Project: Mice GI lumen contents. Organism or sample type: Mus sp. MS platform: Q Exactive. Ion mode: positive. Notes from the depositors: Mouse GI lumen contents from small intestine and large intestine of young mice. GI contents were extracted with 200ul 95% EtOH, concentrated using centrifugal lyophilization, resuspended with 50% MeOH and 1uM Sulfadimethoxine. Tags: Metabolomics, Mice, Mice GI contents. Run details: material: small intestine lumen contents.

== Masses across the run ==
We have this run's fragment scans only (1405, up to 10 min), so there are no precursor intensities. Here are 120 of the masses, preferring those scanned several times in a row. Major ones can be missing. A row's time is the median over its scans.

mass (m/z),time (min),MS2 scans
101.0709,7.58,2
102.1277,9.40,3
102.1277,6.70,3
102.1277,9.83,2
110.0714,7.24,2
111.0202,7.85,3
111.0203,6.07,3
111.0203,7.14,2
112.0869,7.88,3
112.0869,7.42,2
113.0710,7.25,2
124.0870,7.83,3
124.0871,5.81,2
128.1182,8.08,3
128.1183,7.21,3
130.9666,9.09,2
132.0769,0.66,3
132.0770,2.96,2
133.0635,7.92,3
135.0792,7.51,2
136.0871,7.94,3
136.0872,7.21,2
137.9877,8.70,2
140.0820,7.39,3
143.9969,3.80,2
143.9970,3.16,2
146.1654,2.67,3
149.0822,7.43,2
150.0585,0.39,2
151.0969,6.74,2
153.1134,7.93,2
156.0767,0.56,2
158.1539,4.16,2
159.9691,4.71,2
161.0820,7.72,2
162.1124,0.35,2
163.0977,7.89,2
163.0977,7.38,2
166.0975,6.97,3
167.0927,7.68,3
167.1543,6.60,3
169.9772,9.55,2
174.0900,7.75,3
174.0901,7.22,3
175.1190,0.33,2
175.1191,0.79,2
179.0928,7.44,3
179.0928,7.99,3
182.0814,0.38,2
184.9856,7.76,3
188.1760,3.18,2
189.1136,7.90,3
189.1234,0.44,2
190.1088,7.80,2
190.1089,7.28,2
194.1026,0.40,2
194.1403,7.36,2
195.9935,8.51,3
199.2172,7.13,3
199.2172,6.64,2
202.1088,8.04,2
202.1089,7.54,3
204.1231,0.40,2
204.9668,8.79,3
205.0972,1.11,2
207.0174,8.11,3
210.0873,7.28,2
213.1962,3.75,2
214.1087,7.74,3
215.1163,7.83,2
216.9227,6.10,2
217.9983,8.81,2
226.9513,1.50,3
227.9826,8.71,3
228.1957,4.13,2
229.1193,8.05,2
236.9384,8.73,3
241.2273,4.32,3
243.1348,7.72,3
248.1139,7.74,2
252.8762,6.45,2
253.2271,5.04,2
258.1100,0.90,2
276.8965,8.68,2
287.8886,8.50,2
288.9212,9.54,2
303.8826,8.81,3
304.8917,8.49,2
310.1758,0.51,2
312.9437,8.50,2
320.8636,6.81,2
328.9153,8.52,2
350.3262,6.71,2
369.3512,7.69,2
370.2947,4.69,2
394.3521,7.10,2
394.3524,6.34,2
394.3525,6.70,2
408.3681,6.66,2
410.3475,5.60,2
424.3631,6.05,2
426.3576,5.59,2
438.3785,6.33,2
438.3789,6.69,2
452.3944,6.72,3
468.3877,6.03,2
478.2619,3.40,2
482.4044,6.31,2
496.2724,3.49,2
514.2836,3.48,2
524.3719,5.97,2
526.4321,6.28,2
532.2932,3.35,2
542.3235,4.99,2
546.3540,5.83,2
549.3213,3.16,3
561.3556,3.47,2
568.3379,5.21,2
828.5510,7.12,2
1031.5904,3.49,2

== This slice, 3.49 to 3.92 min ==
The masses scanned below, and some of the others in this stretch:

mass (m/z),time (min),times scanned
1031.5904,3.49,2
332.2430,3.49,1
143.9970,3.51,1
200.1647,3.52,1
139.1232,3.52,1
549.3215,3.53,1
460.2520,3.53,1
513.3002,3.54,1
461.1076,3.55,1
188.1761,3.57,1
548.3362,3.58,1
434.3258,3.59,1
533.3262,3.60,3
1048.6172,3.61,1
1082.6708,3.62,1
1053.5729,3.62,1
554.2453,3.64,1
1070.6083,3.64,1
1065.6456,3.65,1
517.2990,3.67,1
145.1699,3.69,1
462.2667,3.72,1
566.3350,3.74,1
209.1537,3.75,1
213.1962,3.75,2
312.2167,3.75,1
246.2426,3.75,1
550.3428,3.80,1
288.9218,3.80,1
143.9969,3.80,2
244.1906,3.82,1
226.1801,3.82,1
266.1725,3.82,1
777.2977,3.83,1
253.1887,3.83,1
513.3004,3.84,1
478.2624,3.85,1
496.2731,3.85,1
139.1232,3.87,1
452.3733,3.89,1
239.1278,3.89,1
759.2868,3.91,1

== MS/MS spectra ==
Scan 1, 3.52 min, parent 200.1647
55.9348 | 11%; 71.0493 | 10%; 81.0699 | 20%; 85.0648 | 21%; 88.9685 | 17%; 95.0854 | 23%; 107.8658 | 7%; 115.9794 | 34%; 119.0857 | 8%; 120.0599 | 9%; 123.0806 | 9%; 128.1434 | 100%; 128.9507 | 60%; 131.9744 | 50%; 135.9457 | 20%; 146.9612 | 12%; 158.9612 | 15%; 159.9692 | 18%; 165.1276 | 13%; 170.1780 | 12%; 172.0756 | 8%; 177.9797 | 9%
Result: Best ion formula, uncertain: C11H22NO2+. A better scan would help confirm this. Much of the strong signal is not assigned to this ion.

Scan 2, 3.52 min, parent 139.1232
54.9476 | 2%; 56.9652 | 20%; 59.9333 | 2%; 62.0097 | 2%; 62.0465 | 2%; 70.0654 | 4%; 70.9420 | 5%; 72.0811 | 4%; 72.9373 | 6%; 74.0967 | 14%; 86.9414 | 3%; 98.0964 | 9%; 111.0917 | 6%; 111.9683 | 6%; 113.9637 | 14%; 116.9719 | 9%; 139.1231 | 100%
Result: Best ion formula, uncertain: C8H15N2+. The call may need more than this one scan.

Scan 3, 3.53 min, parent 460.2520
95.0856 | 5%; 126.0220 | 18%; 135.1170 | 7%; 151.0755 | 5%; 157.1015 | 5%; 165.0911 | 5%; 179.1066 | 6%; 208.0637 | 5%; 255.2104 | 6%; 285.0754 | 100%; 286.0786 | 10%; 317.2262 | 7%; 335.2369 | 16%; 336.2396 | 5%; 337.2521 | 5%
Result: Small ions: 135.1170 C10H15+, 95.0856 C7H11+. Formula: undetermined. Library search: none.

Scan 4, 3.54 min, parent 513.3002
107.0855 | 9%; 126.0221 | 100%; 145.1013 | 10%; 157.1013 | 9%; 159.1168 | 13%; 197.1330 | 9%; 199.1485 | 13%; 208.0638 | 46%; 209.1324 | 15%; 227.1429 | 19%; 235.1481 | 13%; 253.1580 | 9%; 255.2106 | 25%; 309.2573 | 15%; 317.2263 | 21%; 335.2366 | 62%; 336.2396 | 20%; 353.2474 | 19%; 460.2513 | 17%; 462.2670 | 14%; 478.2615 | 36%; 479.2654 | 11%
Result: Best ion formula, uncertain: C26H45N2O6S+. This ion alone may not settle the call.
Fragment ions: 478.2615 C26H40NO5S+ (loss of H2O + NH3); 460.2513 C26H38NO4S+ (loss of 2 H2O + NH3); 309.2573 C23H33+; 255.2106 C19H27+; 227.1429 C16H19O+; 208.0638 C7H14NO4S+; 199.1485 C15H19+; 197.1330 C15H17+; 159.1168 C12H15+; 157.1013 C12H13+; 145.1013 C11H13+; 126.0221 C2H8NO3S+; 107.0855 C8H11+

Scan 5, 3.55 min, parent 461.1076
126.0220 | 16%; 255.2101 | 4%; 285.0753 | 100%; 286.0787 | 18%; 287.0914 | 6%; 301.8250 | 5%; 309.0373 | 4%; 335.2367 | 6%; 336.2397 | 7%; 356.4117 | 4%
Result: Best ion formula, uncertain: C22H21O11+.
Fragment ions: 287.0914 C16H15O5+ (loss of C6H6O6); 285.0753 C16H13O5+ (loss of C6H8O6)

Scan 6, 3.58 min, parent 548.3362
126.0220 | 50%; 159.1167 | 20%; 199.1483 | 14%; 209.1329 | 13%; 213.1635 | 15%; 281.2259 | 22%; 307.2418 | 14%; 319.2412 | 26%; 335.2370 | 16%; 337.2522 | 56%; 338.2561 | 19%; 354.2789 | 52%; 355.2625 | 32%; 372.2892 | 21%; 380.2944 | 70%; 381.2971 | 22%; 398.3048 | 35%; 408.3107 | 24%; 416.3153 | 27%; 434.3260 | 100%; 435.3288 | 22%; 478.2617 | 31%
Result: Best ion formula, uncertain: C26H50N3O7S+. This ion alone may not settle the call.
Fragment ions: 408.3107 C24H42NO4+ (loss of C2H8N2O3S); 380.2944 C18H42N3O3S+ (loss of C8H8O4); 372.2892 C24H38NO2+; 355.2625 C24H35O2+; 354.2789 C24H36NO+; 281.2259 C21H29+; 213.1635 C16H21+; 209.1329 C16H17+; 199.1483 C15H19+; 159.1167 C12H15+; 126.0220 C2H8NO3S+

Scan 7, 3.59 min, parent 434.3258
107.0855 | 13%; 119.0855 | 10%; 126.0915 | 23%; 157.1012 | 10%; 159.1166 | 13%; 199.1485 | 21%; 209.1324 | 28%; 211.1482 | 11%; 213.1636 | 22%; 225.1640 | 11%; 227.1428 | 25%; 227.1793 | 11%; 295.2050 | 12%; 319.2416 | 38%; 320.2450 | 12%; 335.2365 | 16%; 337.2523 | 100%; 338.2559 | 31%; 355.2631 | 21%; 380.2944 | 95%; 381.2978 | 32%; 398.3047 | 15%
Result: The ion is C26H44NO4+. Likely class: Steroids and steroid derivatives.
Fragment ions: 398.3047 C26H40NO2+ (loss of 2 H2O); 380.2944 C26H38NO+ (loss of 3 H2O); 355.2631 C24H35O2+; 337.2523 C24H33O+; 335.2365 C24H31O+; 319.2416 C24H31+; 227.1793 C17H23+; 227.1428 C16H19O+; 225.1640 C17H21+; 213.1636 C16H21+; 211.1482 C16H19+; 209.1324 C16H17+; 199.1485 C15H19+; 159.1166 C12H15+; 157.1012 C12H13+; 126.0915 C7H12NO+; 119.0855 C9H11+; 107.0855 C8H11+

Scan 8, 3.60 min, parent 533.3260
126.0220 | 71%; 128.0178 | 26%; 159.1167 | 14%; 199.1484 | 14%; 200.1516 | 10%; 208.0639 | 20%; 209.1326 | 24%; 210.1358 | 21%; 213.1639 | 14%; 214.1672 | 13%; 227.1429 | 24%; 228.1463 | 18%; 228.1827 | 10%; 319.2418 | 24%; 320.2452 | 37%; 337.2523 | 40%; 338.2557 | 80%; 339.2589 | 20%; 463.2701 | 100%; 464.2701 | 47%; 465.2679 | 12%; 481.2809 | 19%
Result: Best ion formula, uncertain: C26H49N2O7S+. Likely class: Steroids and steroid derivatives.
Fragment ions: 464.2701 C25H40N2O4S+•; 338.2557 C19H34N2O3+•; 320.2452 C19H32N2O2+•; 227.1429 C16H19O+; 213.1639 C16H21+; 210.1358 C11H18N2O2+•; 208.0639 C7H14NO4S+; 199.1484 C15H19+; 159.1167 C12H15+; 126.0220 C2H8NO3S+

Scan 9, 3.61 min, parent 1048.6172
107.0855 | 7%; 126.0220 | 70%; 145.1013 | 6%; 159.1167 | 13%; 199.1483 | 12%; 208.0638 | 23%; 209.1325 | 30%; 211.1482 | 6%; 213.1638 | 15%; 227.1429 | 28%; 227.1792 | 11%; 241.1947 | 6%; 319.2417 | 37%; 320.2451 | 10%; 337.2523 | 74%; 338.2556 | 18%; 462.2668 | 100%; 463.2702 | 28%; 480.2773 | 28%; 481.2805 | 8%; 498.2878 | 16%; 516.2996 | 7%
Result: The ion is C52H94N3O14S2+. This ion alone may not settle the call.
Fragment ions: 498.2878 C26H44NO6S+; 480.2773 C26H42NO5S+; 241.1947 C18H25+; 227.1792 C17H23+; 227.1429 C16H19O+; 213.1638 C16H21+; 211.1482 C16H19+; 208.0638 C7H14NO4S+; 199.1483 C15H19+; 159.1167 C12H15+; 145.1013 C11H13+; 126.0220 C2H8NO3S+; 107.0855 C8H11+

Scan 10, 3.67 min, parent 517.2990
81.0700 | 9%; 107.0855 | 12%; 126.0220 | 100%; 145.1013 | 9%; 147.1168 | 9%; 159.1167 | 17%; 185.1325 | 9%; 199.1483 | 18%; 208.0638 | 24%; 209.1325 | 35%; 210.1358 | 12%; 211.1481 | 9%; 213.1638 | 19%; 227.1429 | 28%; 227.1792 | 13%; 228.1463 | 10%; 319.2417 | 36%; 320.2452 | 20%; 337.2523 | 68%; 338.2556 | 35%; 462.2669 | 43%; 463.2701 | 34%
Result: Small ions: 159.1167 C12H15+, 147.1168 C11H15+, 145.1013 C11H13+, 107.0855 C8H11+, 81.0700 C6H9+. Formula: undetermined. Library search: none.

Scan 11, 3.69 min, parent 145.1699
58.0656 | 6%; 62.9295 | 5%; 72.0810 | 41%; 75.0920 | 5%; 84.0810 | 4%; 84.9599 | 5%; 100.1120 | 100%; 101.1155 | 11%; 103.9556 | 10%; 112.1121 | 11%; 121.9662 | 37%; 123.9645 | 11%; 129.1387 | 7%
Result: Ion C8H21N2+, likely [M+H]+ of C8H20N2; structure open. Likely class: Organonitrogen compounds.
Possible structures for C8H20N2 [M+H]+ (probability): N,N'-diethylbutane-1,4-diamine, CCNCCCCNCC, p=0.27; other, p=0.73
Fragment ions: 129.1387 C7H17N2+ (loss of CH4); 100.1120 C6H14N+ (loss of C2H7N); 75.0920 C3H11N2+ (loss of C5H10); 72.0810 C4H10N+ (loss of C4H11N); 58.0656 C3H8N+ (loss of C5H13N)

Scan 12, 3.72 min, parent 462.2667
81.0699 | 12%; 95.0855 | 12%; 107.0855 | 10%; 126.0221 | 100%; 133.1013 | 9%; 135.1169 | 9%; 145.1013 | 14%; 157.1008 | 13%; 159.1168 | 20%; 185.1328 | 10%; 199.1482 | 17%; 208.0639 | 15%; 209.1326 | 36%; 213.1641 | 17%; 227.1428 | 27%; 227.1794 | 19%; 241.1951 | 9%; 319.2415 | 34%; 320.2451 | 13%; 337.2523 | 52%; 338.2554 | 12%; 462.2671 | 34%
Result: Best ion formula, uncertain: C26H40NO4S+.
Fragment ions: 462.2671 precursor; 337.2523 C24H33O+ (loss of C2H7NO3S); 319.2415 C24H31+; 241.1951 C18H25+; 227.1794 C17H23+; 227.1428 C16H19O+; 213.1641 C16H21+; 209.1326 C16H17+; 208.0639 C7H14NO4S+; 199.1482 C15H19+; 185.1328 C14H17+; 159.1168 C12H15+; 157.1008 C12H13+; 145.1013 C11H13+; 135.1169 C10H15+; 133.1013 C10H13+; 126.0221 C2H8NO3S+; 107.0855 C8H11+; 95.0855 C7H11+; 81.0699 C6H9+

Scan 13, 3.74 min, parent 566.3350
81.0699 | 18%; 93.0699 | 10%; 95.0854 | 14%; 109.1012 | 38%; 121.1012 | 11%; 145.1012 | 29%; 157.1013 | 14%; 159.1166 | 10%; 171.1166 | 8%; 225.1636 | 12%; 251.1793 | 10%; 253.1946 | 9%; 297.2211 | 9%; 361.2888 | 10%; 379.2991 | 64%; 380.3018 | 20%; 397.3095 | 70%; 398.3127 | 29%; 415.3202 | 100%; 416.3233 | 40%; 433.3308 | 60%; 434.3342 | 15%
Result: Best ion formula, uncertain: C27H52NO9S+.

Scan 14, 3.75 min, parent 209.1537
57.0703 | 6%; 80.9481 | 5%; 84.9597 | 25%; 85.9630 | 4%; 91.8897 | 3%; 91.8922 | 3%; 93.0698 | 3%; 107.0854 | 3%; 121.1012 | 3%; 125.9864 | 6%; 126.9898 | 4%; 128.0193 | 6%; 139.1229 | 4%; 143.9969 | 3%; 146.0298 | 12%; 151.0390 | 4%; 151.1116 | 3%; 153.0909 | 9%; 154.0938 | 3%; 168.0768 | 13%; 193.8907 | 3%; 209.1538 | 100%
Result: The ion is C13H21O2+. A better scan would help confirm this.

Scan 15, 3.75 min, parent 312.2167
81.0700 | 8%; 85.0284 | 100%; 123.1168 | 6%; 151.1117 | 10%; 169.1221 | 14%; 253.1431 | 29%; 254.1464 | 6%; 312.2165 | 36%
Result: Lipid: CAR 10:2 (C17H29NO4, [M+H]+). The chain is known only by its carbons and double bonds.
Fragment ions: 312.2165 precursor; 253.1431 C14H21O4+ (loss of C3H9N); 169.1221 C10H17O2+ (loss of C7H13NO2); 151.1117 C10H15O+ (loss of C7H15NO3); 123.1168 C9H15+ (loss of C8H15NO4); 85.0284 C4H5O2+; 81.0700 C6H9+

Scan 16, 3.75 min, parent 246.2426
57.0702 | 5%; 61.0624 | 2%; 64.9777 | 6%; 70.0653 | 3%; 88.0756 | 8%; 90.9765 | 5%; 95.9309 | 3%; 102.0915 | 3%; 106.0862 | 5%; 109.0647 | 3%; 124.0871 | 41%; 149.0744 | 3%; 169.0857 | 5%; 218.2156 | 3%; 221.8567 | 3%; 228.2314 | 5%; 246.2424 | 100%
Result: The ion is C14H32NO2+.

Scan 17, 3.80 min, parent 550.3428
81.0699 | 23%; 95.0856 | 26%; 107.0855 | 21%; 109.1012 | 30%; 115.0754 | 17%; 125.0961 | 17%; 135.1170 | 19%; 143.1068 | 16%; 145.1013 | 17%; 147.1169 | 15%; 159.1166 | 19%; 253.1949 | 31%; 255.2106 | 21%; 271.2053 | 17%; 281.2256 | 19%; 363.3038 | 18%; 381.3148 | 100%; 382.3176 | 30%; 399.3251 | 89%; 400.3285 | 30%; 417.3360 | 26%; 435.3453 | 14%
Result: Ion C27H52NO8S+, likely [M+NH4]+ of C27H48O8S; structure open. Likely class: Steroids and steroid derivatives.
Possible structures for C27H48O8S [M+NH4]+ (probability): CC(CCCC(C)(O)COS(=O)(=O)O)C1CCC2C3C(O)CC4CC(O)CCC4(C)C3CC(O)C12C, p=0.14; 5b-Cyprinol sulfate, CC(CCCC(CO)COS(=O)(=O)O)C1CCC2C3C(O)CC4CC(O)CCC4(C)C3CC(O)C12C, p=0.06; CC(CO)C(CCC(C)C1CCC2C3C(O)CC4CC(O)CCC4(C)C3CC(O)C12C)OS(=O)(=O)O (in silico), p=0.03; other, p=0.77
Fragment ions: 281.2256 C21H29+; 271.2053 C19H27O+; 255.2106 C19H27+; 253.1949 C19H25+; 159.1166 C12H15+; 147.1169 C11H15+; 145.1013 C11H13+; 143.1068 C8H15O2+; 135.1170 C10H15+; 125.0961 C8H13O+; 115.0754 C6H11O2+; 109.1012 C8H13+; 107.0855 C8H11+; 95.0856 C7H11+; 81.0699 C6H9+

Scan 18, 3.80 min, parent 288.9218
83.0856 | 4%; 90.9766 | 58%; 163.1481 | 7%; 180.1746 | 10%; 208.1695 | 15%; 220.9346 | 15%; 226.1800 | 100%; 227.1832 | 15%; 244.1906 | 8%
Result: Likely inorganic or metal-containing ion. A better scan would help confirm this.

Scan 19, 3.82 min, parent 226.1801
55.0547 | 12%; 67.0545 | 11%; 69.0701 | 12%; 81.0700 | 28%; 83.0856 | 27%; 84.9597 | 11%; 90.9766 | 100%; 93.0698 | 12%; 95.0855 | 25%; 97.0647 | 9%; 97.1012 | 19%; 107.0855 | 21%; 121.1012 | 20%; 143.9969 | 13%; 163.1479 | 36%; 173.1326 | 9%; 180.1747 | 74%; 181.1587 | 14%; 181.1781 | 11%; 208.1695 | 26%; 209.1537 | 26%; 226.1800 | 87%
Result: Best ion formula, uncertain: C13H24NO2+.
Fragment ions: 226.1800 precursor; 209.1537 C13H21O2+ (loss of NH3); 208.1695 C13H22NO+ (loss of H2O); 181.1587 C12H21O+ (loss of CH3NO); 180.1747 C12H22N+ (loss of CH2O2); 173.1326 C13H17+ (loss of 2 H2O + NH3); 163.1479 C12H19+ (loss of CH5NO2); 121.1012 C9H13+ (loss of C4H11NO2); 107.0855 C8H11+ (loss of C5H13NO2); 97.1012 C7H13+ (loss of C6H11NO2); 97.0647 C6H9O+ (loss of C7H15NO); 95.0855 C7H11+ (loss of C6H13NO2); 93.0698 C7H9+ (loss of C6H15NO2); 83.0856 C6H11+ (loss of C7H13NO2); 81.0700 C6H9+ (loss of C7H15NO2); 69.0701 C5H9+ (loss of C8H15NO2); 67.0545 C5H7+ (loss of C8H17NO2); 55.0547 C4H7+ (loss of C9H17NO2)

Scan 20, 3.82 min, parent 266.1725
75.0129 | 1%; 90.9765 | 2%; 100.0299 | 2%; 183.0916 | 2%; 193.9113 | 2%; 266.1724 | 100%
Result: The ion is C13H25NNaO3+. This ion alone may not settle the call.

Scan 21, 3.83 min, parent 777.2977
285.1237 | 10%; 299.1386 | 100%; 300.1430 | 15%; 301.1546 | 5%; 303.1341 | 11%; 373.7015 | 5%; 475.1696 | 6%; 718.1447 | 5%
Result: Ion C39H45N4O13+, likely [M+H]+ of C39H44N4O13; structure open. Likely class: Tetrapyrroles and derivatives.
Fragment ions: 475.1696 C23H27N2O9+; 303.1341 C16H19N2O4+; 301.1546 C17H21N2O3+; 299.1386 C17H19N2O3+; 285.1237 C16H17N2O3+

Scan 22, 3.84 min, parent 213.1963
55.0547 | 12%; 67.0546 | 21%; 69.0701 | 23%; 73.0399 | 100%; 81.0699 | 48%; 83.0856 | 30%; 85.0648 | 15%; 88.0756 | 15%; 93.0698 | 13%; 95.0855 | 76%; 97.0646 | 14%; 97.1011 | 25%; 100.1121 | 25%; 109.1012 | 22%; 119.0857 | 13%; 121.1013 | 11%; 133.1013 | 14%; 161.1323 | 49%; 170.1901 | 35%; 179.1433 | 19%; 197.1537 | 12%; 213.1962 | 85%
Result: Ion C12H25N2O+, likely [M+H]+ of C12H24N2O; structure open.
Possible structures for C12H24N2O [M+H]+ (probability): C=CCCCCCCCCCNC(N)=O (in silico), p=0.20; other, p=0.80
Fragment ions: 213.1962 precursor; 170.1901 C11H24N+ (loss of HNCO); 121.1013 C9H13+; 109.1012 C8H13+ (loss of C4H12N2O); 100.1121 C6H14N+ (loss of C6H11NO); 97.1011 C7H13+ (loss of C5H12N2O); 97.0646 C6H9O+ (loss of C6H16N2); 95.0855 C7H11+ (loss of C5H14N2O); 93.0698 C7H9+; 88.0756 C4H10NO+ (loss of C8H15N); 85.0648 C5H9O+ (loss of C7H16N2); 83.0856 C6H11+ (loss of C6H14N2O); 81.0699 C6H9+ (loss of C6H16N2O); 73.0399 C2H5N2O+ (loss of C10H20); 69.0701 C5H9+ (loss of C7H16N2O); 67.0546 C5H7+ (loss of C7H18N2O); 55.0547 C4H7+ (loss of C8H18N2O)

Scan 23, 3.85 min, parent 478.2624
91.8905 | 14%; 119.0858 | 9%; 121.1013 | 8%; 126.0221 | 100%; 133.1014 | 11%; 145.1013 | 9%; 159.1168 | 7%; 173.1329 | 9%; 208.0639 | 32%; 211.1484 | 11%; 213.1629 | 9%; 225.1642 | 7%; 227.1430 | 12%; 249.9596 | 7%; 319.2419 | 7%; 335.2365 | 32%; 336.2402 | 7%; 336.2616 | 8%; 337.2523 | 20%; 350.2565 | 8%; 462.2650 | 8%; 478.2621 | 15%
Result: The ion is C26H40NO5S+. Likely class: Steroids and steroid derivatives.
Fragment ions: 478.2621 precursor; 337.2523 C24H33O+ (loss of C2H7NO4S); 335.2365 C24H31O+; 319.2419 C24H31+; 227.1430 C16H19O+; 225.1642 C17H21+; 213.1629 C16H21+; 211.1484 C16H19+; 208.0639 C7H14NO4S+; 173.1329 C13H17+; 159.1168 C12H15+; 145.1013 C11H13+; 133.1014 C10H13+; 126.0221 C2H8NO3S+; 121.1013 C9H13+; 119.0858 C9H11+

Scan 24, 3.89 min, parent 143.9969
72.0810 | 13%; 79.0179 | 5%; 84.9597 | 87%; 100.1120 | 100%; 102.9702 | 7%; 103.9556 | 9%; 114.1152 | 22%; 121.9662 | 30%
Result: Likely inorganic or metal-containing ion. A better scan would help confirm this.

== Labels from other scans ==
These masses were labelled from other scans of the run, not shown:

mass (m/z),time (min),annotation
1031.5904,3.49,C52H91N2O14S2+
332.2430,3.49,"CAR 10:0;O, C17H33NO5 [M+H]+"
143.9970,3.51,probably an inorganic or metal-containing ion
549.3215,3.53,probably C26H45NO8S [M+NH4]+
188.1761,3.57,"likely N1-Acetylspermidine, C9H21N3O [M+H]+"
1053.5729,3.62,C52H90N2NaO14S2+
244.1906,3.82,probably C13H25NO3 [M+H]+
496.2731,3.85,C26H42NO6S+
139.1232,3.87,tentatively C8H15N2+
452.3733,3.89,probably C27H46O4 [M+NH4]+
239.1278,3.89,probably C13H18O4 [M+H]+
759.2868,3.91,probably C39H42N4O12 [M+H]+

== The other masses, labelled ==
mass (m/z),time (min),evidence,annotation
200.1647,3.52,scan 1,tentatively C11H22NO2+ (the spectrum may be mixed)
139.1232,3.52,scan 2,tentatively C8H15N2+
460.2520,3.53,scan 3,unassigned
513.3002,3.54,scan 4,tentatively C26H45N2O6S+
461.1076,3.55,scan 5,tentatively C22H21O11+
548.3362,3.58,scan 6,tentatively C26H50N3O7S+
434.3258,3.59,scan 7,C26H44NO4+
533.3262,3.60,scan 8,tentatively C26H49N2O7S+
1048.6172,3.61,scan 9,probably C52H94N3O14S2+
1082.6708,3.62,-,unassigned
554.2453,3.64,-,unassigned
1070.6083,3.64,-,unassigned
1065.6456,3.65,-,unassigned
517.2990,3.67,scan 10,unassigned
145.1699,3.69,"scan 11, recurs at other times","probably C8H20N2 [M+H]+ (perhaps background, or a peak's tail)"
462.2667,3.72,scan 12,tentatively C26H40NO4S+
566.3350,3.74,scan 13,tentatively C27H52NO9S+
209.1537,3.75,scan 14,probably C13H21O2+
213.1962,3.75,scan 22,probably C12H24N2O [M+H]+
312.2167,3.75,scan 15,"CAR 10:2, C17H29NO4 [M+H]+"
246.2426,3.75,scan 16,probably C14H32NO2+
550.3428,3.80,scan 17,probably C27H48O8S [M+NH4]+
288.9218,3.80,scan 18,probably an inorganic or metal-containing ion
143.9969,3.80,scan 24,probably an inorganic or metal-containing ion
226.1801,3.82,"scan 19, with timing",probably [M+H-H2O]+ of the molecule that gives 244.1906 (C13H25NO3)
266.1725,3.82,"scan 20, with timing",probably [M+Na]+ of the molecule that gives 244.1906 (C13H25NO3)
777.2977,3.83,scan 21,probably C39H44N4O13 [M+H]+
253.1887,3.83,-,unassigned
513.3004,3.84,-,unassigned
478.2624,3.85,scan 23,C26H40NO5S+

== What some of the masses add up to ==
- At 3.82 min, 3 masses probably come from one molecule, C13H25NO3: 244.1906 [M+H]+, 266.1725 [M+Na]+ and 226.1801 [M+H-H2O]+.